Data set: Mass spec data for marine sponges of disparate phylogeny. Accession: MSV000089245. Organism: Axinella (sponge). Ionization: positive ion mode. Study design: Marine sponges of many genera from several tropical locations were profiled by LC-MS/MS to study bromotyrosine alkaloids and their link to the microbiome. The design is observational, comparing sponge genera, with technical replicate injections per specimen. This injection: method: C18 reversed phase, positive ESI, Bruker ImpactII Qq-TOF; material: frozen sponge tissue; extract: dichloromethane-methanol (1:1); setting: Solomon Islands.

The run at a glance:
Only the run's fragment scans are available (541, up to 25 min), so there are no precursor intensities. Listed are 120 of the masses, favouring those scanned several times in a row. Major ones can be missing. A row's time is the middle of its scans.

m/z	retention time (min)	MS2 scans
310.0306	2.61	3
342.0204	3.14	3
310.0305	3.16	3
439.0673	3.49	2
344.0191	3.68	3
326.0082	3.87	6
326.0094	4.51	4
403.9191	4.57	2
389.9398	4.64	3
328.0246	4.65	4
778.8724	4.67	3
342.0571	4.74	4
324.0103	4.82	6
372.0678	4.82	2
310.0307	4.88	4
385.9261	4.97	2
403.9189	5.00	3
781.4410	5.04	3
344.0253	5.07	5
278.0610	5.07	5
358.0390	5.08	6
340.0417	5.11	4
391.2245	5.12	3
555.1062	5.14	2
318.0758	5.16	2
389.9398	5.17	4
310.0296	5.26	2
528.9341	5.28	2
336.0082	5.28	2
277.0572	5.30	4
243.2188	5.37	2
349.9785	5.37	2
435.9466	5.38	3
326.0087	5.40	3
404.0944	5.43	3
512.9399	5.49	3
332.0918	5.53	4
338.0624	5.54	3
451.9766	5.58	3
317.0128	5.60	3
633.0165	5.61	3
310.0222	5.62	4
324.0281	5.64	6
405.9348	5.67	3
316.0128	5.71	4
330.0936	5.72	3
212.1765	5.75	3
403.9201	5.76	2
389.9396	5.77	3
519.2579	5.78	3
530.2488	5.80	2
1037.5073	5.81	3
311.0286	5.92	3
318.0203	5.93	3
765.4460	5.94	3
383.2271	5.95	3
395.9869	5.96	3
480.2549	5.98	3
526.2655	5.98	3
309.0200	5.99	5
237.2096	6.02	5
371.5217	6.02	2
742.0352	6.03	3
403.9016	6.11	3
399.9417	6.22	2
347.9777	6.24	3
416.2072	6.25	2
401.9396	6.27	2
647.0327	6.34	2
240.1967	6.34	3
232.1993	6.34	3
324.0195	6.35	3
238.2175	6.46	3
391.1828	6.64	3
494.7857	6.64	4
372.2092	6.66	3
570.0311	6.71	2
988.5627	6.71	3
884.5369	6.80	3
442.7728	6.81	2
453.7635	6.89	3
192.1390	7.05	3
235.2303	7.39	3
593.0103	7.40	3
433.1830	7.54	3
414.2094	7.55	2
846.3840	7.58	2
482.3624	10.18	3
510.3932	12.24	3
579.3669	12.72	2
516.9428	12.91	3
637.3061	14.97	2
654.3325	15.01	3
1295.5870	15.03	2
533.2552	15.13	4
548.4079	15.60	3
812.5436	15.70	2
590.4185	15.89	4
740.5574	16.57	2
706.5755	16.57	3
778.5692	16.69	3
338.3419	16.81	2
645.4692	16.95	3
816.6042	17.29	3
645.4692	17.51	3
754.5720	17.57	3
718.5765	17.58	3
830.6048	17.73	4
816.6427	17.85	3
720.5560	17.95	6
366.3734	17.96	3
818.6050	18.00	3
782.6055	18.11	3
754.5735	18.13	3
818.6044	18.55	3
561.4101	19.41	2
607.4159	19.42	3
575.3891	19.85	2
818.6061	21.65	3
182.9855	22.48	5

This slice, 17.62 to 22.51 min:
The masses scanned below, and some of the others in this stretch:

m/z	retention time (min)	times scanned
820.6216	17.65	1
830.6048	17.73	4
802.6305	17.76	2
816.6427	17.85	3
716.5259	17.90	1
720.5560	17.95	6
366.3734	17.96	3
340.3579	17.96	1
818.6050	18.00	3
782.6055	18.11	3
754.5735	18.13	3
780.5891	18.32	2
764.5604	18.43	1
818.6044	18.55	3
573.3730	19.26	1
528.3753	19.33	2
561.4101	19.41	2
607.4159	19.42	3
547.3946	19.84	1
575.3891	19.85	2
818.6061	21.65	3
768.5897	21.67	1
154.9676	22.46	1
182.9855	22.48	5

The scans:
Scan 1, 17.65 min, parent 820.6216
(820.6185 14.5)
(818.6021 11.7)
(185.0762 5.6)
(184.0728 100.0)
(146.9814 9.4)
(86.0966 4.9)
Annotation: Likely formula C48H86NO7P ([M+H]+, ion C48H87NO7P+). A better scan would help confirm this.
Peak formulas, by exact mass:
  86.0966 = C5H12N+
  184.0728 = C5H15NO4P+
  820.6185 = precursor

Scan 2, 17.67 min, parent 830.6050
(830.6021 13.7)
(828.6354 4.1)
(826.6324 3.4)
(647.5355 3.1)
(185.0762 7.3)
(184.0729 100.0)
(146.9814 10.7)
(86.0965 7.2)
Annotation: Best ion formula, uncertain: C47H86NNaO7P+. Another ion of the same compound would help confirm this.
Peak formulas, by exact mass:
  86.0965 = C5H12N+
  146.9814 = C2H5NaO4P+
  830.6021 = precursor

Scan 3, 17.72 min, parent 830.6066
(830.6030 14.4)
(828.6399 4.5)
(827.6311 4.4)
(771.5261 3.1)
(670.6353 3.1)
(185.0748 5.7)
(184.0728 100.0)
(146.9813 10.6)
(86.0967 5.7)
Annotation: Best ion formula, uncertain: C47H86NNaO7P+. Another ion of the same compound would help confirm this.
Peak formulas, by exact mass:
  86.0967 = C5H12N+
  146.9813 = C2H5NaO4P+
  830.6030 = precursor

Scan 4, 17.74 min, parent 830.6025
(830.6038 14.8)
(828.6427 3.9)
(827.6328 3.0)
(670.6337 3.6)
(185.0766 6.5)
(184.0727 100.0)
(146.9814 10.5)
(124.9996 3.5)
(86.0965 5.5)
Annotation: Best ion formula, uncertain: C47H86NNaO7P+. Another ion of the same compound would help confirm this.
Peak formulas, by exact mass:
  86.0965 = C5H12N+
  146.9814 = C2H5NaO4P+
  830.6038 = precursor

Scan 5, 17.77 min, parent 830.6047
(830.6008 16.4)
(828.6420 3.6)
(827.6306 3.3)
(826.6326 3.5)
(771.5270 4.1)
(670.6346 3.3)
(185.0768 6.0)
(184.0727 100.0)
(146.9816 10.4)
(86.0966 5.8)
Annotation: Best ion formula, uncertain: C47H86NNaO7P+. Another ion of the same compound would help confirm this.
Peak formulas, by exact mass:
  86.0966 = C5H12N+
  146.9816 = C2H5NaO4P+
  771.5270 = C44H77NaO7P+ loss of C3H9N
  830.6008 = precursor

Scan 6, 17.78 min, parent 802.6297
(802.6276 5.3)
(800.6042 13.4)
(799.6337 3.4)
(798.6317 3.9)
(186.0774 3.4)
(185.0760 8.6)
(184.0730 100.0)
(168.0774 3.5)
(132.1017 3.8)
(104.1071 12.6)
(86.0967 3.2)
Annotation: Likely the lipid PC 37:1 (C45H88NO8P, [M+H]+). A better scan would help confirm this.
Peak formulas, by exact mass:
  104.1071 = C5H14NO+
  184.0730 = C5H15NO4P+
  802.6276 = precursor

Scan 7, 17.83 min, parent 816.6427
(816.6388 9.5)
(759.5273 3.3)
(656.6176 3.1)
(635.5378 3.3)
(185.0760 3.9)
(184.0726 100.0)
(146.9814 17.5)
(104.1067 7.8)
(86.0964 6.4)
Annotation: By mass alone: 104.1067 C5H14NO+, 86.0964 C5H12N+.

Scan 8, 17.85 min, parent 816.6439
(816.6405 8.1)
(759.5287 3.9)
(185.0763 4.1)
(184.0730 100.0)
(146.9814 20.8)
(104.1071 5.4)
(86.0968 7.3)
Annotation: By mass alone: 104.1071 C5H14NO+, 86.0968 C5H12N+.

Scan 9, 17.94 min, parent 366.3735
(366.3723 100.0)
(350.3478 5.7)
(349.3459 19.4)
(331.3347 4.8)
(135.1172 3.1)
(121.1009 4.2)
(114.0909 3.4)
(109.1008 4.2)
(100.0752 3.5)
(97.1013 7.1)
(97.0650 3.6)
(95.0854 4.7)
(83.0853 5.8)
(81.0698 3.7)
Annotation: Likely formula C24H47NO ([M+H]+, ion C24H48NO+).
Peak formulas, by exact mass:
  81.0698 = C6H9+
  83.0853 = C6H11+
  95.0854 = C7H11+
  97.0650 = C6H9O+
  97.1013 = C7H13+
  100.0752 = C5H10NO+
  109.1008 = C8H13+
  114.0909 = C6H12NO+
  121.1009 = C9H13+
  135.1172 = C10H15+
  331.3347 = C24H43+ loss of H2O + NH3
  349.3459 = C24H45O+ loss of NH3
  366.3723 = precursor

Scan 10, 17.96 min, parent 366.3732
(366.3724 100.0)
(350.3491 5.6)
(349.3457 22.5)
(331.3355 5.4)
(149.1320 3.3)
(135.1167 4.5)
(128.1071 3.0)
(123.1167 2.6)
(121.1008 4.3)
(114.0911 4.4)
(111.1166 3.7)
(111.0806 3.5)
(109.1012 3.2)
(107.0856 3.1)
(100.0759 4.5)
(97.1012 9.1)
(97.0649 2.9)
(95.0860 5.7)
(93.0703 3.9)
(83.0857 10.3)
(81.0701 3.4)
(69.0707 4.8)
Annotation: Likely formula C24H47NO ([M+H]+, ion C24H48NO+).
Peak formulas, by exact mass:
  69.0707 = C5H9+
  81.0701 = C6H9+
  83.0857 = C6H11+
  93.0703 = C7H9+
  95.0860 = C7H11+
  97.0649 = C6H9O+
  97.1012 = C7H13+
  100.0759 = C5H10NO+
  107.0856 = C8H11+
  109.1012 = C8H13+
  111.0806 = C7H11O+
  111.1166 = C8H15+
  114.0911 = C6H12NO+
  121.1008 = C9H13+
  123.1167 = C9H15+
  128.1071 = C7H14NO+
  135.1167 = C10H15+
  149.1320 = C11H17+
  331.3355 = C24H43+ loss of H2O + NH3
  349.3457 = C24H45O+ loss of NH3
  366.3724 = precursor

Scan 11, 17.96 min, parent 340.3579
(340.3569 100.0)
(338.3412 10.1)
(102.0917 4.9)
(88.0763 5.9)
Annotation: Likely formula C22H45NO ([M+H]+, ion C22H46NO+).
Peak formulas, by exact mass:
  88.0763 = C4H10NO+
  102.0917 = C5H12NO+
  340.3569 = precursor
Ranked candidates for C22H45NO [M+H]+:
  41% Docosanamide, CCCCCCCCCCCCCCCCCCCCCC(N)=O
  59% not listed

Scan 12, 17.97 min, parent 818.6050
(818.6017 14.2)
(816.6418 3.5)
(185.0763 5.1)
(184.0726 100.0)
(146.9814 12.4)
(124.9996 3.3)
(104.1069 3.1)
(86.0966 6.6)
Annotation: Likely formula C48H84NO7P ([M+H]+, ion C48H85NO7P+).
Peak formulas, by exact mass:
  86.0966 = C5H12N+
  184.0726 = C5H15NO4P+
  818.6017 = precursor

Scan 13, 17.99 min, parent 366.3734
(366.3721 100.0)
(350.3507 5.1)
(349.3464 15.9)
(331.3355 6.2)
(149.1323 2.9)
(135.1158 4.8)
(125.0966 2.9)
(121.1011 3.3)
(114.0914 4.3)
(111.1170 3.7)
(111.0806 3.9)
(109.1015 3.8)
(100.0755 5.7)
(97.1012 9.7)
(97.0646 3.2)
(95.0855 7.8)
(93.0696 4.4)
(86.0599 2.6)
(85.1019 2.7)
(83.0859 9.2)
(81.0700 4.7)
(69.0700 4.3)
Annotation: Likely formula C24H47NO ([M+H]+, ion C24H48NO+).
Peak formulas, by exact mass:
  69.0700 = C5H9+
  81.0700 = C6H9+
  83.0859 = C6H11+
  85.1019 = C6H13+
  86.0599 = C4H8NO+
  93.0696 = C7H9+
  95.0855 = C7H11+
  97.0646 = C6H9O+
  97.1012 = C7H13+
  100.0755 = C5H10NO+
  109.1015 = C8H13+
  111.0806 = C7H11O+
  111.1170 = C8H15+
  114.0914 = C6H12NO+
  121.1011 = C9H13+
  125.0966 = C8H13O+
  149.1323 = C11H17+
  331.3355 = C24H43+ loss of H2O + NH3
  349.3464 = C24H45O+ loss of NH3
  366.3721 = precursor

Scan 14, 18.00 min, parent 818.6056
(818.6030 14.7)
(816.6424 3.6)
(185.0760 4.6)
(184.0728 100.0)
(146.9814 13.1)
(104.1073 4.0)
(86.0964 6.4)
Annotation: Likely formula C48H84NO7P ([M+H]+, ion C48H85NO7P+). Class: Glycerophospholipids.
Peak formulas, by exact mass:
  86.0964 = C5H12N+
  104.1073 = C5H14NO+
  184.0728 = C5H15NO4P+
  818.6030 = precursor

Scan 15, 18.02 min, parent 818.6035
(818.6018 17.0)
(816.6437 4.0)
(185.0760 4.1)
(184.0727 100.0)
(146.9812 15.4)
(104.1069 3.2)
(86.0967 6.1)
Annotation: Likely formula C48H84NO7P ([M+H]+, ion C48H85NO7P+). Class: Glycerophospholipids.
Peak formulas, by exact mass:
  86.0967 = C5H12N+
  184.0727 = C5H15NO4P+
  818.6018 = precursor

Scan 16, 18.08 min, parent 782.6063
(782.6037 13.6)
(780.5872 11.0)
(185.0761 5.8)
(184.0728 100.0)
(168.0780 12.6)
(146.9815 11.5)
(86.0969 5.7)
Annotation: Best ion formula, uncertain: C45H85NO7P+.
Peak formulas, by exact mass:
  86.0969 = C5H12N+
  168.0780 = C5H15NO3P+
  184.0728 = C5H15NO4P+
  782.6037 = precursor

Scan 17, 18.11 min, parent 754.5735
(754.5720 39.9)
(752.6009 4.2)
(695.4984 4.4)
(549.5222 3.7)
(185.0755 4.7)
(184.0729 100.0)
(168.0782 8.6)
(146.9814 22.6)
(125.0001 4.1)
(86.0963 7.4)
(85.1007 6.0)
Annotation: Best ion formula, uncertain: C43H81NO7P+.
Peak formulas, by exact mass:
  85.1007 = C6H13+
  86.0963 = C5H12N+
  125.0001 = C2H6O4P+
  168.0782 = C5H15NO3P+
  184.0729 = C5H15NO4P+
  695.4984 = C40H72O7P+ loss of C3H9N
  754.5720 = precursor

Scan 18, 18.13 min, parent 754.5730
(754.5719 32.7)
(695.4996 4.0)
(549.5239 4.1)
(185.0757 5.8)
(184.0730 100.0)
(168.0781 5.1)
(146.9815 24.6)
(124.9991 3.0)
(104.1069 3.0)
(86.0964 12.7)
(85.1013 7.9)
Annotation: Best ion formula, uncertain: C43H81NO7P+.
Peak formulas, by exact mass:
  85.1013 = C6H13+
  86.0964 = C5H12N+
  168.0781 = C5H15NO3P+
  184.0730 = C5H15NO4P+
  549.5239 = C36H69O3+
  695.4996 = C40H72O7P+ loss of C3H9N
  754.5719 = precursor

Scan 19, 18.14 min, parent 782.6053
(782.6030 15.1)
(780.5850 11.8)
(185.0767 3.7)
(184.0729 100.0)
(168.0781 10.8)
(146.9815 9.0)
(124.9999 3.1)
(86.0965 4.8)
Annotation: Best ion formula, uncertain: C45H85NO7P+.
Peak formulas, by exact mass:
  86.0965 = C5H12N+
  168.0781 = C5H15NO3P+
  184.0729 = C5H15NO4P+
  782.6030 = precursor

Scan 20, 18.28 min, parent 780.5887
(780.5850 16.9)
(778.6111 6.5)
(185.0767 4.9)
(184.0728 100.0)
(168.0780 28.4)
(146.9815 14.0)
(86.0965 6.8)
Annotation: Likely formula C45H82NO7P ([M+H]+, ion C45H83NO7P+).
Peak formulas, by exact mass:
  86.0965 = C5H12N+
  168.0780 = C5H15NO3P+
  184.0728 = C5H15NO4P+
  780.5850 = precursor

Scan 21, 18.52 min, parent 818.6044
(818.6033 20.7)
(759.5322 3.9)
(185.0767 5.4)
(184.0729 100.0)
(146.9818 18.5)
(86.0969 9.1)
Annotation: Likely formula C48H84NO7P ([M+H]+, ion C48H85NO7P+).
Peak formulas, by exact mass:
  86.0969 = C5H12N+
  184.0729 = C5H15NO4P+
  818.6033 = precursor

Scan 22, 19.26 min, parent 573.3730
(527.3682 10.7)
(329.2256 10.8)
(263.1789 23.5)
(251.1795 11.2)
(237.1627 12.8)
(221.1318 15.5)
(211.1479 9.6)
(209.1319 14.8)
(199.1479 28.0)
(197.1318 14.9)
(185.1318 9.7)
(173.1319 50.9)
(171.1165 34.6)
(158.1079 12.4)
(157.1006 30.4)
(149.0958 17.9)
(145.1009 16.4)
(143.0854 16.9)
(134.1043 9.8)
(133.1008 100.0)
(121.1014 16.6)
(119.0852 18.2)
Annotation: Best ion formula, uncertain: C41H49O2+.
Peak formulas, by exact mass:
  119.0852 = C9H11+
  121.1014 = C9H13+
  133.1008 = C10H13+
  143.0854 = C11H11+
  145.1009 = C11H13+
  149.0958 = C10H13O+
  157.1006 = C12H13+
  171.1165 = C13H15+
  173.1319 = C13H17+
  185.1318 = C14H17+
  197.1318 = C15H17+
  199.1479 = C15H19+
  209.1319 = C16H17+
  211.1479 = C16H19+
  221.1318 = C17H17+
  237.1627 = C18H21+
  251.1795 = C19H23+
  263.1789 = C20H23+
  329.2256 = C25H29+
  527.3682 = C40H47+ loss of CH2O2

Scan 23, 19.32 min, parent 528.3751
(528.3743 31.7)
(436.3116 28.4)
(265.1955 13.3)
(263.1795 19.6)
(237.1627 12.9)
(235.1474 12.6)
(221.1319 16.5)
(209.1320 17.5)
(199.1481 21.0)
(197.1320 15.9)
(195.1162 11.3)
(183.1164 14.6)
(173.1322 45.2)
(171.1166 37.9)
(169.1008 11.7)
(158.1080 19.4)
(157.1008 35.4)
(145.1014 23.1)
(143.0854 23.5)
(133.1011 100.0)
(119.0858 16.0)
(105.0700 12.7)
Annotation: By mass alone: 173.1322 C13H17+, 171.1166 C13H15+, 169.1008 C13H13+, 157.1008 C12H13+, 145.1014 C11H13+, 143.0854 C11H11+, 133.1011 C10H13+, 119.0858 C9H11+, 105.0700 C8H9+.

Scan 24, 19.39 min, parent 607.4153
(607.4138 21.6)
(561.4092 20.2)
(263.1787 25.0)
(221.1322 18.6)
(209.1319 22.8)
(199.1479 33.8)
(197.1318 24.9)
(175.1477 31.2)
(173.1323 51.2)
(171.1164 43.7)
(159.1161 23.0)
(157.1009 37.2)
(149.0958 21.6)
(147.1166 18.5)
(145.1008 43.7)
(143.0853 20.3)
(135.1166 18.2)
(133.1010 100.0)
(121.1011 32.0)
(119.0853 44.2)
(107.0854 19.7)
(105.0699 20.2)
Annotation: Best ion formula, uncertain: C42H55O3+.
Peak formulas, by exact mass:
  105.0699 = C8H9+
  107.0854 = C8H11+
  119.0853 = C9H11+
  121.1011 = C9H13+
  133.1010 = C10H13+
  135.1166 = C10H15+
  143.0853 = C11H11+
  145.1008 = C11H13+
  147.1166 = C11H15+
  149.0958 = C10H13O+
  157.1009 = C12H13+
  159.1161 = C12H15+
  171.1164 = C13H15+
  173.1323 = C13H17+
  175.1477 = C13H19+
  197.1318 = C15H17+
  199.1479 = C15H19+
  209.1319 = C16H17+
  221.1322 = C17H17+
  263.1787 = C20H23+
  561.4092 = C41H53O+ loss of CH2O2
  607.4138 = precursor

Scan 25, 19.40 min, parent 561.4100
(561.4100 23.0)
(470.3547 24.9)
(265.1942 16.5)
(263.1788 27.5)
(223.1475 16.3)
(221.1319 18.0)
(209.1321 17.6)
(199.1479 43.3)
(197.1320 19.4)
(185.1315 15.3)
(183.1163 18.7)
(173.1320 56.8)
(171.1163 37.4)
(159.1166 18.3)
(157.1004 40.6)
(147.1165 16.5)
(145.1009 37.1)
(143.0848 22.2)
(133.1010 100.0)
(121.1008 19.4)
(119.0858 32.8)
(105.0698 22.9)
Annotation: Best ion formula, uncertain: C41H53O+. Class: Prenol lipids.
Peak formulas, by exact mass:
  105.0698 = C8H9+
  119.0858 = C9H11+
  121.1008 = C9H13+
  133.1010 = C10H13+
  143.0848 = C11H11+
  145.1009 = C11H13+
  147.1165 = C11H15+
  157.1004 = C12H13+
  159.1166 = C12H15+
  171.1163 = C13H15+
  173.1320 = C13H17+
  183.1163 = C14H15+
  197.1320 = C15H17+
  199.1479 = C15H19+
  209.1321 = C16H17+
  221.1319 = C17H17+
  223.1475 = C17H19+
  263.1788 = C20H23+
  265.1942 = C20H25+
  470.3547 = C34H46O+•
  561.4100 = precursor

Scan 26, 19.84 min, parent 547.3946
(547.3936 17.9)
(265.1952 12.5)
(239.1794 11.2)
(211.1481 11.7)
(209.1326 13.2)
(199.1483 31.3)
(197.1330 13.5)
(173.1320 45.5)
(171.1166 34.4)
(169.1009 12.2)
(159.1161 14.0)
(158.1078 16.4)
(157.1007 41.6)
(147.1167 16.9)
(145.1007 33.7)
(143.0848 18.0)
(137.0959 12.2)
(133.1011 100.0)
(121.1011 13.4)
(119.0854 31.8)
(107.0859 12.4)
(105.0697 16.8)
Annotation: Best ion formula, uncertain: C40H51O+. Class: Prenol lipids.
Peak formulas, by exact mass:
  105.0697 = C8H9+
  107.0859 = C8H11+
  119.0854 = C9H11+
  121.1011 = C9H13+
  133.1011 = C10H13+
  137.0959 = C9H13O+
  143.0848 = C11H11+
  145.1007 = C11H13+
  147.1167 = C11H15+
  157.1007 = C12H13+
  159.1161 = C12H15+
  169.1009 = C13H13+
  171.1166 = C13H15+
  173.1320 = C13H17+
  197.1330 = C15H17+
  199.1483 = C15H19+
  209.1326 = C16H17+
  211.1481 = C16H19+
  239.1794 = C18H23+
  265.1952 = C20H25+
  547.3936 = precursor

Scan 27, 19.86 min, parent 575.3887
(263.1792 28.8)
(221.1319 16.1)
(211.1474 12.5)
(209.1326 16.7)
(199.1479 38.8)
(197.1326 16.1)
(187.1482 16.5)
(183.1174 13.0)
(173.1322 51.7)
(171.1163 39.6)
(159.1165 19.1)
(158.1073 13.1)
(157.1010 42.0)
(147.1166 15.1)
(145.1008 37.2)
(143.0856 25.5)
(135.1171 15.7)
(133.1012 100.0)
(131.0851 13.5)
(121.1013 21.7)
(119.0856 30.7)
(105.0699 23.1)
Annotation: Best ion formula, uncertain: C41H51O2+.
Peak formulas, by exact mass:
  105.0699 = C8H9+
  119.0856 = C9H11+
  121.1013 = C9H13+
  131.0851 = C10H11+
  133.1012 = C10H13+
  135.1171 = C10H15+
  143.0856 = C11H11+
  145.1008 = C11H13+
  147.1166 = C11H15+
  157.1010 = C12H13+
  159.1165 = C12H15+
  171.1163 = C13H15+
  173.1322 = C13H17+
  183.1174 = C14H15+
  187.1482 = C14H19+
  197.1326 = C15H17+
  199.1479 = C15H19+
  209.1326 = C16H17+
  211.1474 = C16H19+
  221.1319 = C17H17+
  263.1792 = C20H23+

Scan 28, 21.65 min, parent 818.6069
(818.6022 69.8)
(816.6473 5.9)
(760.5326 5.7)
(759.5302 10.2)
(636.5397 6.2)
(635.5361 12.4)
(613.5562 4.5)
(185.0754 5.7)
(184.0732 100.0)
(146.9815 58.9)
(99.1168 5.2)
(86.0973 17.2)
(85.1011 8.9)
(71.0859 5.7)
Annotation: Likely formula C48H84NO7P ([M+H]+, ion C48H85NO7P+). A better scan would help confirm this.
Peak formulas, by exact mass:
  71.0859 = C5H11+
  85.1011 = C6H13+
  86.0973 = C5H12N+
  99.1168 = C7H15+
  184.0732 = C5H15NO4P+
  613.5562 = C41H73O3+
  635.5361 = C36H76O6P+
  759.5302 = C45H76O7P+ loss of C3H9N
  760.5326 = C44H75NO7P+ loss of C4H10
  818.6022 = precursor

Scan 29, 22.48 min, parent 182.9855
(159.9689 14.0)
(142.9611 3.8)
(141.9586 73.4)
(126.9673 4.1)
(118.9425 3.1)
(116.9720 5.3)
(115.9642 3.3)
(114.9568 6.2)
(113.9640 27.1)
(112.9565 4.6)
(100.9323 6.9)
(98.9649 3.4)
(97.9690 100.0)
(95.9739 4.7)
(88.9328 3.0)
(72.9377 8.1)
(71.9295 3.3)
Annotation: Likely inorganic or metal-containing ion.

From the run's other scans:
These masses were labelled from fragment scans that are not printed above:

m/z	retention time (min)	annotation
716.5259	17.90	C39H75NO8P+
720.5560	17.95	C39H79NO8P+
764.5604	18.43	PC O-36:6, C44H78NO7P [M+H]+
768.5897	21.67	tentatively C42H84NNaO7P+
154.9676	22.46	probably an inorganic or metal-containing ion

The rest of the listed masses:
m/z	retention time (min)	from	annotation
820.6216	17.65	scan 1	probably C48H86NO7P [M+H]+
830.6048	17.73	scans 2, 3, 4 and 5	tentatively C47H86NNaO7P+
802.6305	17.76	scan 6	likely PC 37:1, C45H88NO8P [M+H]+
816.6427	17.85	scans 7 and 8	unassigned
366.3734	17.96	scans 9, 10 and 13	probably C24H47NO [M+H]+
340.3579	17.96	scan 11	probably C22H45NO [M+H]+
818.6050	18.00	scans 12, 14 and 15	probably C48H84NO7P [M+H]+
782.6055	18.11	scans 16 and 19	tentatively C45H85NO7P+
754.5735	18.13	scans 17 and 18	tentatively C43H81NO7P+
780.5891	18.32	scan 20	probably C45H82NO7P [M+H]+
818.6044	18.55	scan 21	probably C48H84NO7P [M+H]+
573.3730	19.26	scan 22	tentatively C41H49O2+
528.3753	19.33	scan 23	unassigned
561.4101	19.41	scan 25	tentatively C41H53O+
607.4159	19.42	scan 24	tentatively C42H55O3+
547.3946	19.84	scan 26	tentatively C40H51O+
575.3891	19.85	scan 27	tentatively C41H51O2+
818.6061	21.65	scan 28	probably C48H84NO7P [M+H]+
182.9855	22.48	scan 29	probably an inorganic or metal-containing ion